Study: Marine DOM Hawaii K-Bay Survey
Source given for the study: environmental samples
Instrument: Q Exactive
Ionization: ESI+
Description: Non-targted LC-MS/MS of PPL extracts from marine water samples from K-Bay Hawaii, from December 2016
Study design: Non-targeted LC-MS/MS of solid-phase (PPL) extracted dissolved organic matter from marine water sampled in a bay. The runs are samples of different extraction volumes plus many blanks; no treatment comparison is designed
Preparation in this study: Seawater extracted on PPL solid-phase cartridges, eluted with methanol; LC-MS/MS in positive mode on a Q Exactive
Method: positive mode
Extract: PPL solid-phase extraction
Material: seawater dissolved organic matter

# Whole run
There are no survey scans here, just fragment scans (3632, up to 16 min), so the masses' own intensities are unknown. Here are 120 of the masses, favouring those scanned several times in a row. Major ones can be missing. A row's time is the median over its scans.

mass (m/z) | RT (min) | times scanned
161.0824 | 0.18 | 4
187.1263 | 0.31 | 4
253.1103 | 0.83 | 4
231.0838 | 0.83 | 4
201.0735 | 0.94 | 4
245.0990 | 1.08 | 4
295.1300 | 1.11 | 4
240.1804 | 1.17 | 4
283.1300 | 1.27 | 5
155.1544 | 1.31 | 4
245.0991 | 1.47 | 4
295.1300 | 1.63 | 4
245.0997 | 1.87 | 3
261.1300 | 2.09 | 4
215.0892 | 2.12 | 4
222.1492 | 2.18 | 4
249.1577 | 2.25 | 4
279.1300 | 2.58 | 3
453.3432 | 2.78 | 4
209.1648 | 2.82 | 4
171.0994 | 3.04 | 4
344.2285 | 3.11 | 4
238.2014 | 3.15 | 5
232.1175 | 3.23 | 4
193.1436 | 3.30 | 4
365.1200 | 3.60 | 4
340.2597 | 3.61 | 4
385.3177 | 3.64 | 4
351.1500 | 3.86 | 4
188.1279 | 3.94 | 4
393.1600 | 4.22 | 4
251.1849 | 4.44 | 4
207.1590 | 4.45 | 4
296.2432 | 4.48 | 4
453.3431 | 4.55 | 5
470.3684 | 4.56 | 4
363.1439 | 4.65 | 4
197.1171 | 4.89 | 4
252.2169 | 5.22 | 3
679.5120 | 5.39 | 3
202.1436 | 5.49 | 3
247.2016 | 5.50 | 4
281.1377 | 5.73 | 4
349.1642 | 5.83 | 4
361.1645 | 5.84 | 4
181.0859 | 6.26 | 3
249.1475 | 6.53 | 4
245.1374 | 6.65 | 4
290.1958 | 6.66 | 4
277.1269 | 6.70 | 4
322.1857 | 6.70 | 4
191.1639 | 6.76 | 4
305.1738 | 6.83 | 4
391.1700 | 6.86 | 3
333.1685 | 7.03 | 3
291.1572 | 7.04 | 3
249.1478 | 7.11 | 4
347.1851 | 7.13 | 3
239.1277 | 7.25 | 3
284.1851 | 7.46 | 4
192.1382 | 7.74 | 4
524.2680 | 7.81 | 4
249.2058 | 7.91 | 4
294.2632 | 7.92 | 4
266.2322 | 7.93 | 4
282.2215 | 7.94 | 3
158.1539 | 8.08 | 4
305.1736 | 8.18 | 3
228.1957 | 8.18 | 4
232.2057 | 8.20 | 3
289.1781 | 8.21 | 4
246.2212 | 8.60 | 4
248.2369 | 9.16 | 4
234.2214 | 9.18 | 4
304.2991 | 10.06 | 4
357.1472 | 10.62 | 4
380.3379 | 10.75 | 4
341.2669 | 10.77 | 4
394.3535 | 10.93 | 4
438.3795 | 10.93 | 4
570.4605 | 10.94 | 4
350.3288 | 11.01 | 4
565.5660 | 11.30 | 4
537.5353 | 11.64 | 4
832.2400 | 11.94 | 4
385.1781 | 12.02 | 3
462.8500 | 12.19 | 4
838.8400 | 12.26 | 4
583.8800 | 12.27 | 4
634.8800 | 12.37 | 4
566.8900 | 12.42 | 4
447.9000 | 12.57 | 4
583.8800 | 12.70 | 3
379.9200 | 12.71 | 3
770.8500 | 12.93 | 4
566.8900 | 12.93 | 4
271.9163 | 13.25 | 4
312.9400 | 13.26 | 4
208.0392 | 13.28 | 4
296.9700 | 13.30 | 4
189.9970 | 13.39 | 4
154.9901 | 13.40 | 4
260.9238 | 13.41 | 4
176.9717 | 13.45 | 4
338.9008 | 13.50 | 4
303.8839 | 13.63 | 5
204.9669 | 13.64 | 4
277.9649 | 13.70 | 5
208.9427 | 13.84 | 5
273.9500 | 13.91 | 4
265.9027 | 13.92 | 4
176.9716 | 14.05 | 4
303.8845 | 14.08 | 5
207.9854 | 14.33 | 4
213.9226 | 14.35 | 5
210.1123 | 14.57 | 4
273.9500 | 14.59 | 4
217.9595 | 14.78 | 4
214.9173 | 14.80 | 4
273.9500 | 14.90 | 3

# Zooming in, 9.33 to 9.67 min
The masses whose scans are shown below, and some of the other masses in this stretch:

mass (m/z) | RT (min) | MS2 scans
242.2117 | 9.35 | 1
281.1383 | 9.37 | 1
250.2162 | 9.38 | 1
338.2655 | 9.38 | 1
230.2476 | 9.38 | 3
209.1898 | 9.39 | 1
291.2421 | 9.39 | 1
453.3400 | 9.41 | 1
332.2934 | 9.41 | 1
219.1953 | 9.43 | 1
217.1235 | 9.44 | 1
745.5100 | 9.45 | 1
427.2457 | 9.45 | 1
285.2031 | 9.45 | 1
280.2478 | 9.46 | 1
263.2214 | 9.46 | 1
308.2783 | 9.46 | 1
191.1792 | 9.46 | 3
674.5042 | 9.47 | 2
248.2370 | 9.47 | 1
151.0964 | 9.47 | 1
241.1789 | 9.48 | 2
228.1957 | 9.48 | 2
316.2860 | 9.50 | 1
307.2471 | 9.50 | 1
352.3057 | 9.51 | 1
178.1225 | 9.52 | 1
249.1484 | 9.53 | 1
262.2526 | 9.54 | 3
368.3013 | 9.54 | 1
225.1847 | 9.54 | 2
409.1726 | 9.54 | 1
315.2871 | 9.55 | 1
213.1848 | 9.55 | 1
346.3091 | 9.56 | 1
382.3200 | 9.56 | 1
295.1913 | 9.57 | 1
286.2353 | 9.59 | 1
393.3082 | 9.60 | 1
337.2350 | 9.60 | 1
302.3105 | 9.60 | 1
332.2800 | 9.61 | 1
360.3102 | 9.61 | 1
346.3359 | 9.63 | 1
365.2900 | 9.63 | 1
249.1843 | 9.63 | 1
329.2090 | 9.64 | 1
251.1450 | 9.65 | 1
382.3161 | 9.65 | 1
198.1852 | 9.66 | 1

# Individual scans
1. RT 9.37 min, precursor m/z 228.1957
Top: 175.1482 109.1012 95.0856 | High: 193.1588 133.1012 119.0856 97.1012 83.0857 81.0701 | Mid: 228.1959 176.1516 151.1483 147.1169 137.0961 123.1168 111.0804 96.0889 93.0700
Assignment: The ion is C13H26NO2+. Likely class: Fatty Acyls.
Peaks: 228.1959 precursor | 193.1588 C13H21O+ (loss of H2O + NH3) | 175.1482 C13H19+ (loss of 2 H2O + NH3) | 151.1483 C11H19+ (loss of C2H7NO2) | 147.1169 C11H15+ | 133.1012 C10H13+ | 123.1168 C9H15+ | 119.0856 C9H11+ | 111.0804 C7H11O+ | 109.1012 C8H13+ | 97.1012 C7H13+ | 95.0856 C7H11+ | 93.0700 C7H9+ | 83.0857 C6H11+ | 81.0701 C6H9+

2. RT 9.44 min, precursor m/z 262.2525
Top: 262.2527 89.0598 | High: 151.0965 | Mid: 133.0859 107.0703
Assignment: No annotation.

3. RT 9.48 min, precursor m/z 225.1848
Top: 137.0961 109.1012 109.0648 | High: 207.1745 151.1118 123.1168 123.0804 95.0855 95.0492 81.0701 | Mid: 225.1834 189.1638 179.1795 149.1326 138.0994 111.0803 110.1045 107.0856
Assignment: The ion is C14H25O2+.
Peaks: 225.1834 precursor | 207.1745 C14H23O+ (loss of H2O) | 189.1638 C14H21+ (loss of 2 H2O) | 179.1795 C13H23+ (loss of CH2O2) | 151.1118 C10H15O+ (loss of C4H10O) | 149.1326 C11H17+ (loss of C3H8O2) | 137.0961 C9H13O+ (loss of C5H12O) | 123.1168 C9H15+ | 123.0804 C8H11O+ | 111.0803 C7H11O+ | 109.1012 C8H13+ | 109.0648 C7H9O+ | 107.0856 C8H11+ | 95.0855 C7H11+ | 95.0492 C6H7O+ | 81.0701 C6H9+

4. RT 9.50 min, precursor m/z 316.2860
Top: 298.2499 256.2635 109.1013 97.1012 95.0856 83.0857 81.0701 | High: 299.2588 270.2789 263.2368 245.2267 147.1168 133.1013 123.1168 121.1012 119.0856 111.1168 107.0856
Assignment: Neutral losses: NH3 to 299.2588. Candidate ion formulas, none certain: C18H38NO3+ 0.67. The first would be C18H37NO3 as [M+H]+. Assuming C18H38NO3+: assigned product ions: 299.2588 C18H35O3+, 270.2789 C17H36NO+, 263.2368 C18H31O+, 256.2635 C16H34NO+, 245.2267 C18H29+, 147.1168 C11H15+, 133.1013 C10H13+, 123.1168 C9H15+, 121.1012 C9H13+, 119.0856 C9H11+, 111.1168 C8H15+, 109.1013 C8H13+, 107.0856 C8H11+, 97.1012 C7H13+, 95.0856 C7H11+, 83.0857 C6H11+, 81.0701 C6H9+.

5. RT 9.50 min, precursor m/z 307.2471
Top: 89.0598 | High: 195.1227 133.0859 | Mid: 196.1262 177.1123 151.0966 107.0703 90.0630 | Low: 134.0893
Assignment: [M+H]+ of C16H34O5, probably CCCCCCCCOCCOCCOCCOCCO.
Chance of each structure for C16H34O5 [M+H]+: 0.80 CCCCCCCCOCCOCCOCCOCCO | 0.20 none of these
Peaks: 195.1227 C8H19O5+ (*OCCOCCOCCOCCO) | 177.1123 C8H17O4+ (*CCOCCOCCOCCO) | 151.0966 C6H15O4+ (*OCCOCCOCCO) | 133.0859 C6H13O3+ (*CCOCCOCCO) | 107.0703 C4H11O3+ (*OCCOCCO) | 89.0598 C4H9O2+ (*CCOCCO)

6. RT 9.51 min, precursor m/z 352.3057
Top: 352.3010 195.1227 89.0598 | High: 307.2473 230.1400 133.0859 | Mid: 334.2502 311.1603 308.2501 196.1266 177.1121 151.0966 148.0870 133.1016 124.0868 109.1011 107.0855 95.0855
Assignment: Neutral losses: C2H7N to 307.2473. Small ions: 133.1016 C10H13+, 109.1011 C8H13+, 107.0855 C8H11+, 95.0855 C7H11+, 89.0598 C4H9O2+.

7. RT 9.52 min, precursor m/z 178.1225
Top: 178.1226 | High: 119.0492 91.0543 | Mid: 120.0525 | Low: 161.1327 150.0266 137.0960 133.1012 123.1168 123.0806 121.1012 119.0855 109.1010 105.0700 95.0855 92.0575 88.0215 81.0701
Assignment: The ion is C11H16NO+.
Peaks: 178.1226 precursor | 119.0492 C8H7O+ (loss of C3H9N) | 109.1010 C8H13+ (loss of C3H3NO) | 95.0855 C7H11+ (loss of C4H5NO) | 91.0543 C7H7+ (loss of C4H9NO)

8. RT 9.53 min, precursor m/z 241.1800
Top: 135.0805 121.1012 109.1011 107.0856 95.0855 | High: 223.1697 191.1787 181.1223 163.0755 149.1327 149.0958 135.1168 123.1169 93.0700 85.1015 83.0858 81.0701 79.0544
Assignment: Ion C14H25O3+, likely [M+H]+ of C14H24O3; structure open.
Peaks: 223.1697 C14H23O2+ (loss of H2O) | 181.1223 C11H17O2+ (loss of C3H8O) | 149.1327 C11H17+ (loss of C3H8O3) | 135.1168 C10H15+ | 123.1169 C9H15+ | 121.1012 C9H13+ | 109.1011 C8H13+ | 107.0856 C8H11+ | 95.0855 C7H11+ | 93.0700 C7H9+ | 85.1015 C6H13+ | 83.0858 C6H11+ | 81.0701 C6H9+ | 79.0544 C6H7+

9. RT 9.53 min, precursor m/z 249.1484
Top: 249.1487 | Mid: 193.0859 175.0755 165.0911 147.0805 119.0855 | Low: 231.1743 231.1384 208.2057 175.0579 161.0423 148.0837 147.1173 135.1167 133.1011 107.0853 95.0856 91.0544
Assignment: The ion is C15H21O3+.
Peaks: 249.1487 precursor | 231.1384 C15H19O2+ (loss of H2O) | 193.0859 C11H13O3+ (loss of C4H8) | 175.0755 C11H11O2+ (loss of C4H10O) | 165.0911 C10H13O2+ (loss of C5H8O) | 147.1173 C11H15+ | 147.0805 C10H11O+ | 135.1167 C10H15+ | 133.1011 C10H13+ | 119.0855 C9H11+ | 107.0853 C8H11+ | 95.0856 C7H11+ | 91.0544 C7H7+

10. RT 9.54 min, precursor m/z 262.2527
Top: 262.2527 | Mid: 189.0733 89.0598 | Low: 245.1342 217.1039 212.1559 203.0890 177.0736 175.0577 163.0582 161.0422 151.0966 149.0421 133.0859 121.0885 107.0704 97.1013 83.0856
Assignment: Small ions: 97.1013 C7H13+, 83.0856 C6H11+.

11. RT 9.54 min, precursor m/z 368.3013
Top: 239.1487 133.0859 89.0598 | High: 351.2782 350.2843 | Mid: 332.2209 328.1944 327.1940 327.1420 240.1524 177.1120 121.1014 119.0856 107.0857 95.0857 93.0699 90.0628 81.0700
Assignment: Small ions: 121.1014 C9H13+, 119.0856 C9H11+, 107.0857 C8H11+, 95.0857 C7H11+, 93.0699 C7H9+, 89.0598 C4H9O2+, 81.0700 C6H9+.

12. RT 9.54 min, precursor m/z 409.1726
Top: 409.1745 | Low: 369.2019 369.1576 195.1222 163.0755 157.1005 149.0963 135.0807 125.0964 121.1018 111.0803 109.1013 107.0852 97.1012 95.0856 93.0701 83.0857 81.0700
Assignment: Best ion formula, uncertain: C23H25N2O5+. This scan alone may not settle the call.
Peaks: 409.1745 precursor | 369.1576 C21H23NO5+• | 163.0755 C10H11O2+ | 157.1005 C12H13+ | 149.0963 C10H13O+ | 135.0807 C9H11O+ | 125.0964 C8H13O+ | 121.1018 C9H13+ | 111.0803 C7H11O+ | 109.1013 C8H13+ | 107.0852 C8H11+ | 97.1012 C7H13+ | 95.0856 C7H11+ | 93.0701 C7H9+ | 83.0857 C6H11+ | 81.0700 C6H9+

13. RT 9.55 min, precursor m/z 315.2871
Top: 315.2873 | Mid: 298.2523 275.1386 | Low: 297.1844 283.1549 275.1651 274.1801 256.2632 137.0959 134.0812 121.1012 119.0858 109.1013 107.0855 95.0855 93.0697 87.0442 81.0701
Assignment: Small ions: 109.1013 C8H13+, 107.0855 C8H11+, 95.0855 C7H11+, 93.0697 C7H9+, 87.0442 C4H7O2+, 81.0701 C6H9+.

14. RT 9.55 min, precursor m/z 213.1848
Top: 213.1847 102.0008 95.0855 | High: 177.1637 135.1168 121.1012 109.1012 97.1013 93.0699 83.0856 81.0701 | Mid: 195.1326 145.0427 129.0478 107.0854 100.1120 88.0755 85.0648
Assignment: Ion C13H25O2+, likely [M+H]+ of C13H24O2; structure open.
Peaks: 213.1847 precursor | 177.1637 C13H21+ (loss of 2 H2O) | 135.1168 C10H15+ | 109.1012 C8H13+ | 107.0854 C8H11+ | 97.1013 C7H13+ | 95.0855 C7H11+ | 93.0699 C7H9+ | 85.0648 C5H9O+ | 83.0856 C6H11+ | 81.0701 C6H9+

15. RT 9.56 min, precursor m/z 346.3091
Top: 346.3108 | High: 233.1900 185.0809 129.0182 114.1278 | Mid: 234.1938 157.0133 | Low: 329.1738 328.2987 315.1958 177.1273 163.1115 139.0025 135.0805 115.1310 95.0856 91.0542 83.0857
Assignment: Ion C23H40NO+, likely [M+H]+ of C23H39NO; structure open.

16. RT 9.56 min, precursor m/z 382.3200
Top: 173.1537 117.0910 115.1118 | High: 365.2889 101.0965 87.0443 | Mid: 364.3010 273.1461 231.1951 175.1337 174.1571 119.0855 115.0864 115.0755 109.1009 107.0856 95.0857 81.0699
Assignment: Small ions: 119.0855 C9H11+, 115.0864 C5H11N2O+, 109.1009 C8H13+, 107.0856 C8H11+, 95.0857 C7H11+, 87.0443 C4H7O2+, 81.0699 C6H9+.

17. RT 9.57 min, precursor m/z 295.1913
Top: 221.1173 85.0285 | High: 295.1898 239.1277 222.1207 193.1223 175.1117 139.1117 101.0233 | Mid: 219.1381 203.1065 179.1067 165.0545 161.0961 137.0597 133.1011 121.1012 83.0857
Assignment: Ion C17H27O4+, likely [M+H]+ of C17H26O4; structure open.
Peaks: 295.1898 precursor | 239.1277 C13H19O4+ (loss of C4H8) | 221.1173 C13H17O3+ (loss of C4H10O) | 219.1381 C14H19O2+ (loss of C3H8O2) | 193.1223 C12H17O2+ | 179.1067 C11H15O2+ | 175.1117 C12H15O+ | 165.0545 C9H9O3+ | 161.0961 C11H13O+ | 139.1117 C9H15O+ | 137.0597 C8H9O2+ | 133.1011 C10H13+ | 121.1012 C9H13+ | 101.0233 C4H5O3+ | 85.0285 C4H5O2+ | 83.0857 C6H11+

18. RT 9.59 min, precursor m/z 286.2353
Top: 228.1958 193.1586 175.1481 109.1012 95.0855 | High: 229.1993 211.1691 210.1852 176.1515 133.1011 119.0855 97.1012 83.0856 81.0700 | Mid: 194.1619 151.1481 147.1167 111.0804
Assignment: The ion is C16H32NO3+.
Peaks: 228.1958 C13H26NO2+ (loss of C3H6O) | 211.1691 C13H23O2+ (loss of C3H9NO) | 210.1852 C13H24NO+ (loss of C3H8O2) | 193.1586 C13H21O+ | 175.1481 C13H19+ | 151.1481 C11H19+ | 147.1167 C11H15+ | 133.1011 C10H13+ | 119.0855 C9H11+ | 111.0804 C7H11O+ | 109.1012 C8H13+ | 97.1012 C7H13+ | 95.0855 C7H11+ | 83.0856 C6H11+ | 81.0700 C6H9+

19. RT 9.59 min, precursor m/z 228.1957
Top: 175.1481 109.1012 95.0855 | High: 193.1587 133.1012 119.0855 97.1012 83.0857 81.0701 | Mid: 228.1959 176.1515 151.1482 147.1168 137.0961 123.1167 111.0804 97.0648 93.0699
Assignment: The ion is C13H26NO2+.
Peaks: 228.1959 precursor | 193.1587 C13H21O+ (loss of H2O + NH3) | 175.1481 C13H19+ (loss of 2 H2O + NH3) | 151.1482 C11H19+ (loss of C2H7NO2) | 147.1168 C11H15+ | 133.1012 C10H13+ | 123.1167 C9H15+ | 119.0855 C9H11+ | 111.0804 C7H11O+ | 109.1012 C8H13+ | 97.1012 C7H13+ | 97.0648 C6H9O+ | 95.0855 C7H11+ | 93.0699 C7H9+ | 83.0857 C6H11+ | 81.0701 C6H9+

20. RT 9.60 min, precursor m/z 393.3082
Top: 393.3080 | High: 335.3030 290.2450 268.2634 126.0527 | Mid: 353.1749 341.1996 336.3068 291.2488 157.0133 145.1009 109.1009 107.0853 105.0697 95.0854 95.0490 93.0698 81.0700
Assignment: Tentatively Myristamidopropyl betaine, CCCCCCCCCCCCCC(=O)NCCC[N+](C)(C)CC(=O)[O-] or a related isomer (C21H42N2O3, [M+Na]+). This scan alone may not settle the call.
Peaks: 393.3080 precursor | 335.3030 C19H40N2NaO+ (loss of C2H2O2) | 290.2450 C17H33NNaO+ | 268.2634 C17H34NO+ | 145.1009 C11H13+ | 126.0527 C4H9NNaO2+ | 109.1009 C8H13+ | 107.0853 C8H11+ | 105.0697 C8H9+ | 95.0854 C7H11+ | 95.0490 C6H7O+ | 93.0698 C7H9+ | 81.0700 C6H9+

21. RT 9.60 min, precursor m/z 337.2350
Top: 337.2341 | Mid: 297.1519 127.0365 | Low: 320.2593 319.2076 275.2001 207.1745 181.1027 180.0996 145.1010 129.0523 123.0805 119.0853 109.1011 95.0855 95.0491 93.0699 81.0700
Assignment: Best ion formula, uncertain: C18H34NaO4+. This scan alone may not settle the call.
Peaks: 337.2341 precursor | 207.1745 C14H23O+ | 145.1010 C11H13+ | 129.0523 C4H10NaO3+ | 127.0365 C4H8NaO3+ | 123.0805 C8H11O+ | 119.0853 C9H11+ | 109.1011 C8H13+ | 95.0855 C7H11+ | 95.0491 C6H7O+ | 93.0699 C7H9+ | 81.0700 C6H9+

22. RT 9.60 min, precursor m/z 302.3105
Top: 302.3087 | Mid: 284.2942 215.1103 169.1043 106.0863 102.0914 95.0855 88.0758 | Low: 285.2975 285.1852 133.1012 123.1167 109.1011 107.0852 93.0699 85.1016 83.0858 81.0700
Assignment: Small ions: 95.0855 C7H11+, 93.0699 C7H9+, 88.0758 C4H10NO+, 85.1016 C6H13+, 83.0858 C6H11+, 81.0700 C6H9+.

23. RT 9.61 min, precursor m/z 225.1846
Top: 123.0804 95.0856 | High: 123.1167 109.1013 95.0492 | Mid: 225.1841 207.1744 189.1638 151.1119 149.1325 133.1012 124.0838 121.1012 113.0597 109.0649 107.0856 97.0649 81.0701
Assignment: The ion is C14H25O2+.
Peaks: 225.1841 precursor | 207.1744 C14H23O+ (loss of H2O) | 189.1638 C14H21+ (loss of 2 H2O) | 151.1119 C10H15O+ (loss of C4H10O) | 149.1325 C11H17+ (loss of C3H8O2) | 123.1167 C9H15+ | 123.0804 C8H11O+ | 121.1012 C9H13+ | 113.0597 C6H9O2+ | 109.1013 C8H13+ | 109.0649 C7H9O+ | 107.0856 C8H11+ | 97.0649 C6H9O+ | 95.0856 C7H11+ | 95.0492 C6H7O+ | 81.0701 C6H9+

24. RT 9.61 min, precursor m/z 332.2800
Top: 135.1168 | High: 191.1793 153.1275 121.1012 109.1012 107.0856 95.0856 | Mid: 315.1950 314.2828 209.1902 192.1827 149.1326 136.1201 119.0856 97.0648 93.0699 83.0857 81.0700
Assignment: Ion C18H38NO4+, likely [M+NH4]+ of C18H34O4; structure open.
Chance of each structure for C18H34O4 [M+NH4]+: 0.29 CC(C)CC(C)(C#CC(C)(CC(C)C)OCCO)OCCO | 0.71 none of these
Peaks: 153.1275 C10H17O+ | 149.1326 C11H17+ | 135.1168 C10H15+ | 121.1012 C9H13+ | 119.0856 C9H11+ | 109.1012 C8H13+ | 107.0856 C8H11+ | 97.0648 C6H9O+ | 95.0856 C7H11+ | 93.0699 C7H9+ | 83.0857 C6H11+ | 81.0700 C6H9+

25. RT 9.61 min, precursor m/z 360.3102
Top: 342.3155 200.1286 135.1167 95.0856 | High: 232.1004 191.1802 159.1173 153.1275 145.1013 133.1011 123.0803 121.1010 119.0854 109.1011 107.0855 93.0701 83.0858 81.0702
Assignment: Small ions: 159.1173 C12H15+, 145.1013 C11H13+, 135.1167 C10H15+, 133.1011 C10H13+, 121.1010 C9H13+, 119.0854 C9H11+, 109.1011 C8H13+, 107.0855 C8H11+, 95.0856 C7H11+, 93.0701 C7H9+, 83.0858 C6H11+, 81.0702 C6H9+.

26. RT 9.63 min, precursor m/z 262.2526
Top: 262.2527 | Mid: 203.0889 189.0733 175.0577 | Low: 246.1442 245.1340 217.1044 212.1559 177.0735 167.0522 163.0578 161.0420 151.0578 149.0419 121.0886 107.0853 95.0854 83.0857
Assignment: Small ions: 107.0853 C8H11+, 95.0854 C7H11+, 83.0857 C6H11+.

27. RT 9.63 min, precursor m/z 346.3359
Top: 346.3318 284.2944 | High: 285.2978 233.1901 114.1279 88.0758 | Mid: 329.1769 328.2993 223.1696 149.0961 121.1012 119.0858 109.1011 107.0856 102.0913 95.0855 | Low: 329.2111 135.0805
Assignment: Small ions: 121.1012 C9H13+, 119.0858 C9H11+, 114.1279 C7H16N+, 109.1011 C8H13+, 107.0856 C8H11+, 95.0855 C7H11+, 88.0758 C4H10NO+.

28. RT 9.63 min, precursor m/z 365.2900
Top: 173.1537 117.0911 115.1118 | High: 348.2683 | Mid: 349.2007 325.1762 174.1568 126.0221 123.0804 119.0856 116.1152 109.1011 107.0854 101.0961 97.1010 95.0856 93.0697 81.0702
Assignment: Ion C19H41O6+, likely [M+H]+ of C19H40O6; structure open.
Peaks: 173.1537 C10H21O2+ | 123.0804 C8H11O+ | 119.0856 C9H11+ | 117.0911 C6H13O2+ | 115.1118 C7H15O+ | 109.1011 C8H13+ | 107.0854 C8H11+ | 101.0961 C6H13O+ | 97.1010 C7H13+ | 95.0856 C7H11+ | 93.0697 C7H9+ | 81.0702 C6H9+

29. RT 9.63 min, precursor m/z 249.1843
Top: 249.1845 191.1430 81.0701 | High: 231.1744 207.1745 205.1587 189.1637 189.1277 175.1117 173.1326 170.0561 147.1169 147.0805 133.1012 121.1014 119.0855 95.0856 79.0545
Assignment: The ion is C16H25O2+.
Peaks: 249.1845 precursor | 231.1744 C16H23O+ (loss of H2O) | 207.1745 C14H23O+ (loss of C2H2O) | 205.1587 C14H21O+ (loss of C2H4O) | 191.1430 C13H19O+ (loss of C3H6O) | 189.1637 C14H21+ (loss of C2H4O2) | 189.1277 C13H17O+ (loss of C3H8O) | 175.1117 C12H15O+ (loss of C4H10O) | 173.1326 C13H17+ (loss of C3H8O2) | 147.1169 C11H15+ | 147.0805 C10H11O+ | 133.1012 C10H13+ | 121.1014 C9H13+ | 119.0855 C9H11+ | 95.0856 C7H11+ | 81.0701 C6H9+ | 79.0545 C6H7+

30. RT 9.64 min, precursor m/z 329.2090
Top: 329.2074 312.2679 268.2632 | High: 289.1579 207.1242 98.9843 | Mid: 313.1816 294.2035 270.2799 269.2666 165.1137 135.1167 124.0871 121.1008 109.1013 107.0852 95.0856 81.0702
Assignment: Small ions: 135.1167 C10H15+, 121.1008 C9H13+, 109.1013 C8H13+, 107.0852 C8H11+, 95.0856 C7H11+, 81.0702 C6H9+.

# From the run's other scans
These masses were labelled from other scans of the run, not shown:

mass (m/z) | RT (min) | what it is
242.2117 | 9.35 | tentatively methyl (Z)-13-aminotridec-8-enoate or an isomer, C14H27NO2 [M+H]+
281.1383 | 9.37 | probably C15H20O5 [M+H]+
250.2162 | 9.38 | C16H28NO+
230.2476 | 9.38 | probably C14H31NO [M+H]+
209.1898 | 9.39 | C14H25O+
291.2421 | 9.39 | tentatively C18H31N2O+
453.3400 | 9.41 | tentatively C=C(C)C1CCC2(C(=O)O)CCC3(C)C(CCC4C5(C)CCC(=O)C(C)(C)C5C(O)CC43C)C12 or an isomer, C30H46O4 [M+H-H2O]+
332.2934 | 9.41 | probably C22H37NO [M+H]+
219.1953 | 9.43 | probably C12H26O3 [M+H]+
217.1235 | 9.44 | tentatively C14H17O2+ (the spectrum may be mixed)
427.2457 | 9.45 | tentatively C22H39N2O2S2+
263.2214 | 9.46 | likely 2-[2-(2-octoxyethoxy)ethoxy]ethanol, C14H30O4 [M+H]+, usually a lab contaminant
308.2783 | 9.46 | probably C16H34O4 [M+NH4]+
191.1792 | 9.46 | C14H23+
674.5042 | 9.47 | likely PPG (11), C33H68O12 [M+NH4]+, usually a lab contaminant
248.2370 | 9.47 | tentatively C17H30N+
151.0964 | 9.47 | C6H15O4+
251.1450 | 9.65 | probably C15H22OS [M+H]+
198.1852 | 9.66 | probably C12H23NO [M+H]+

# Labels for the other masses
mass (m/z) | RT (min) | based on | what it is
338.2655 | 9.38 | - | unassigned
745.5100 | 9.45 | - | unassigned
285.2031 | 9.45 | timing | probably [M+Na]+ of the molecule that gives 263.2214 (likely 2-[2-(2-octoxyethoxy)ethoxy]ethanol), usually a lab contaminant
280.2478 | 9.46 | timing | probably [M+NH4]+ of the molecule that gives 263.2214 (likely 2-[2-(2-octoxyethoxy)ethoxy]ethanol), usually a lab contaminant
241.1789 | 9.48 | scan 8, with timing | probably C14H24O3 [M+H]+, though it may just be [M+Na]+ of the molecule that gives 219.1953 (C12H26O3)
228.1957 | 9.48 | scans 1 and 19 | C13H26NO2+
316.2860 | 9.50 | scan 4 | unassigned
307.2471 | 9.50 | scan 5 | likely CCCCCCCCOCCOCCOCCOCCO, C16H34O5 [M+H]+, usually a lab contaminant
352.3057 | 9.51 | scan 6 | unassigned
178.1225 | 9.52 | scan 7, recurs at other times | C11H16NO+ (perhaps background, or a peak's tail)
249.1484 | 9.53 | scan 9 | C15H21O3+
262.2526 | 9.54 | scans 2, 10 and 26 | unassigned
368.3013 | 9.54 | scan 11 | unassigned
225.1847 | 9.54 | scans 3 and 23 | C14H25O2+
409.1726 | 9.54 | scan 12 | tentatively C23H25N2O5+
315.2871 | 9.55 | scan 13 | unassigned
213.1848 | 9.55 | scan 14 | probably C13H24O2 [M+H]+
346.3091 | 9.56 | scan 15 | probably C23H39NO [M+H]+
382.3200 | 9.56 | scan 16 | unassigned
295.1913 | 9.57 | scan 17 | probably C17H26O4 [M+H]+
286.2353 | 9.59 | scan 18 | C16H32NO3+
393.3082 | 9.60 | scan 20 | tentatively Myristamidopropyl betaine or an isomer, C21H42N2O3 [M+Na]+, usually a lab contaminant
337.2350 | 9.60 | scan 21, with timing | probably [M+Na]+ of the molecule that gives 332.2800 (C18H34O4)
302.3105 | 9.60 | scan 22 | unassigned
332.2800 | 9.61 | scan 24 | probably C18H34O4 [M+NH4]+
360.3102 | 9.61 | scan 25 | unassigned
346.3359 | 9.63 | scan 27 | unassigned
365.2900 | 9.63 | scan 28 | probably C19H40O6 [M+H]+
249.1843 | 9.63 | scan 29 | C16H25O2+
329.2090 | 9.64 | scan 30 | unassigned
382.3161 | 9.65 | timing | probably [M+NH4]+ of the molecule that gives 365.2900 (C19H40O6)

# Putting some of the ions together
- At 9.46 min, 3 masses probably come from one molecule, likely 2-[2-(2-octoxyethoxy)ethoxy]ethanol (C14H30O4), usually a lab contaminant: 263.2214 [M+H]+, 285.2031 [M+Na]+ and 280.2478 [M+NH4]+.
- At 9.61 min, 2 masses probably come from one molecule, C18H34O4: 332.2800 [M+NH4]+ and 337.2350 [M+Na]+.
- At 9.63 min, 2 masses probably come from one molecule, C19H40O6: 365.2900 [M+H]+ and 382.3161 [M+NH4]+.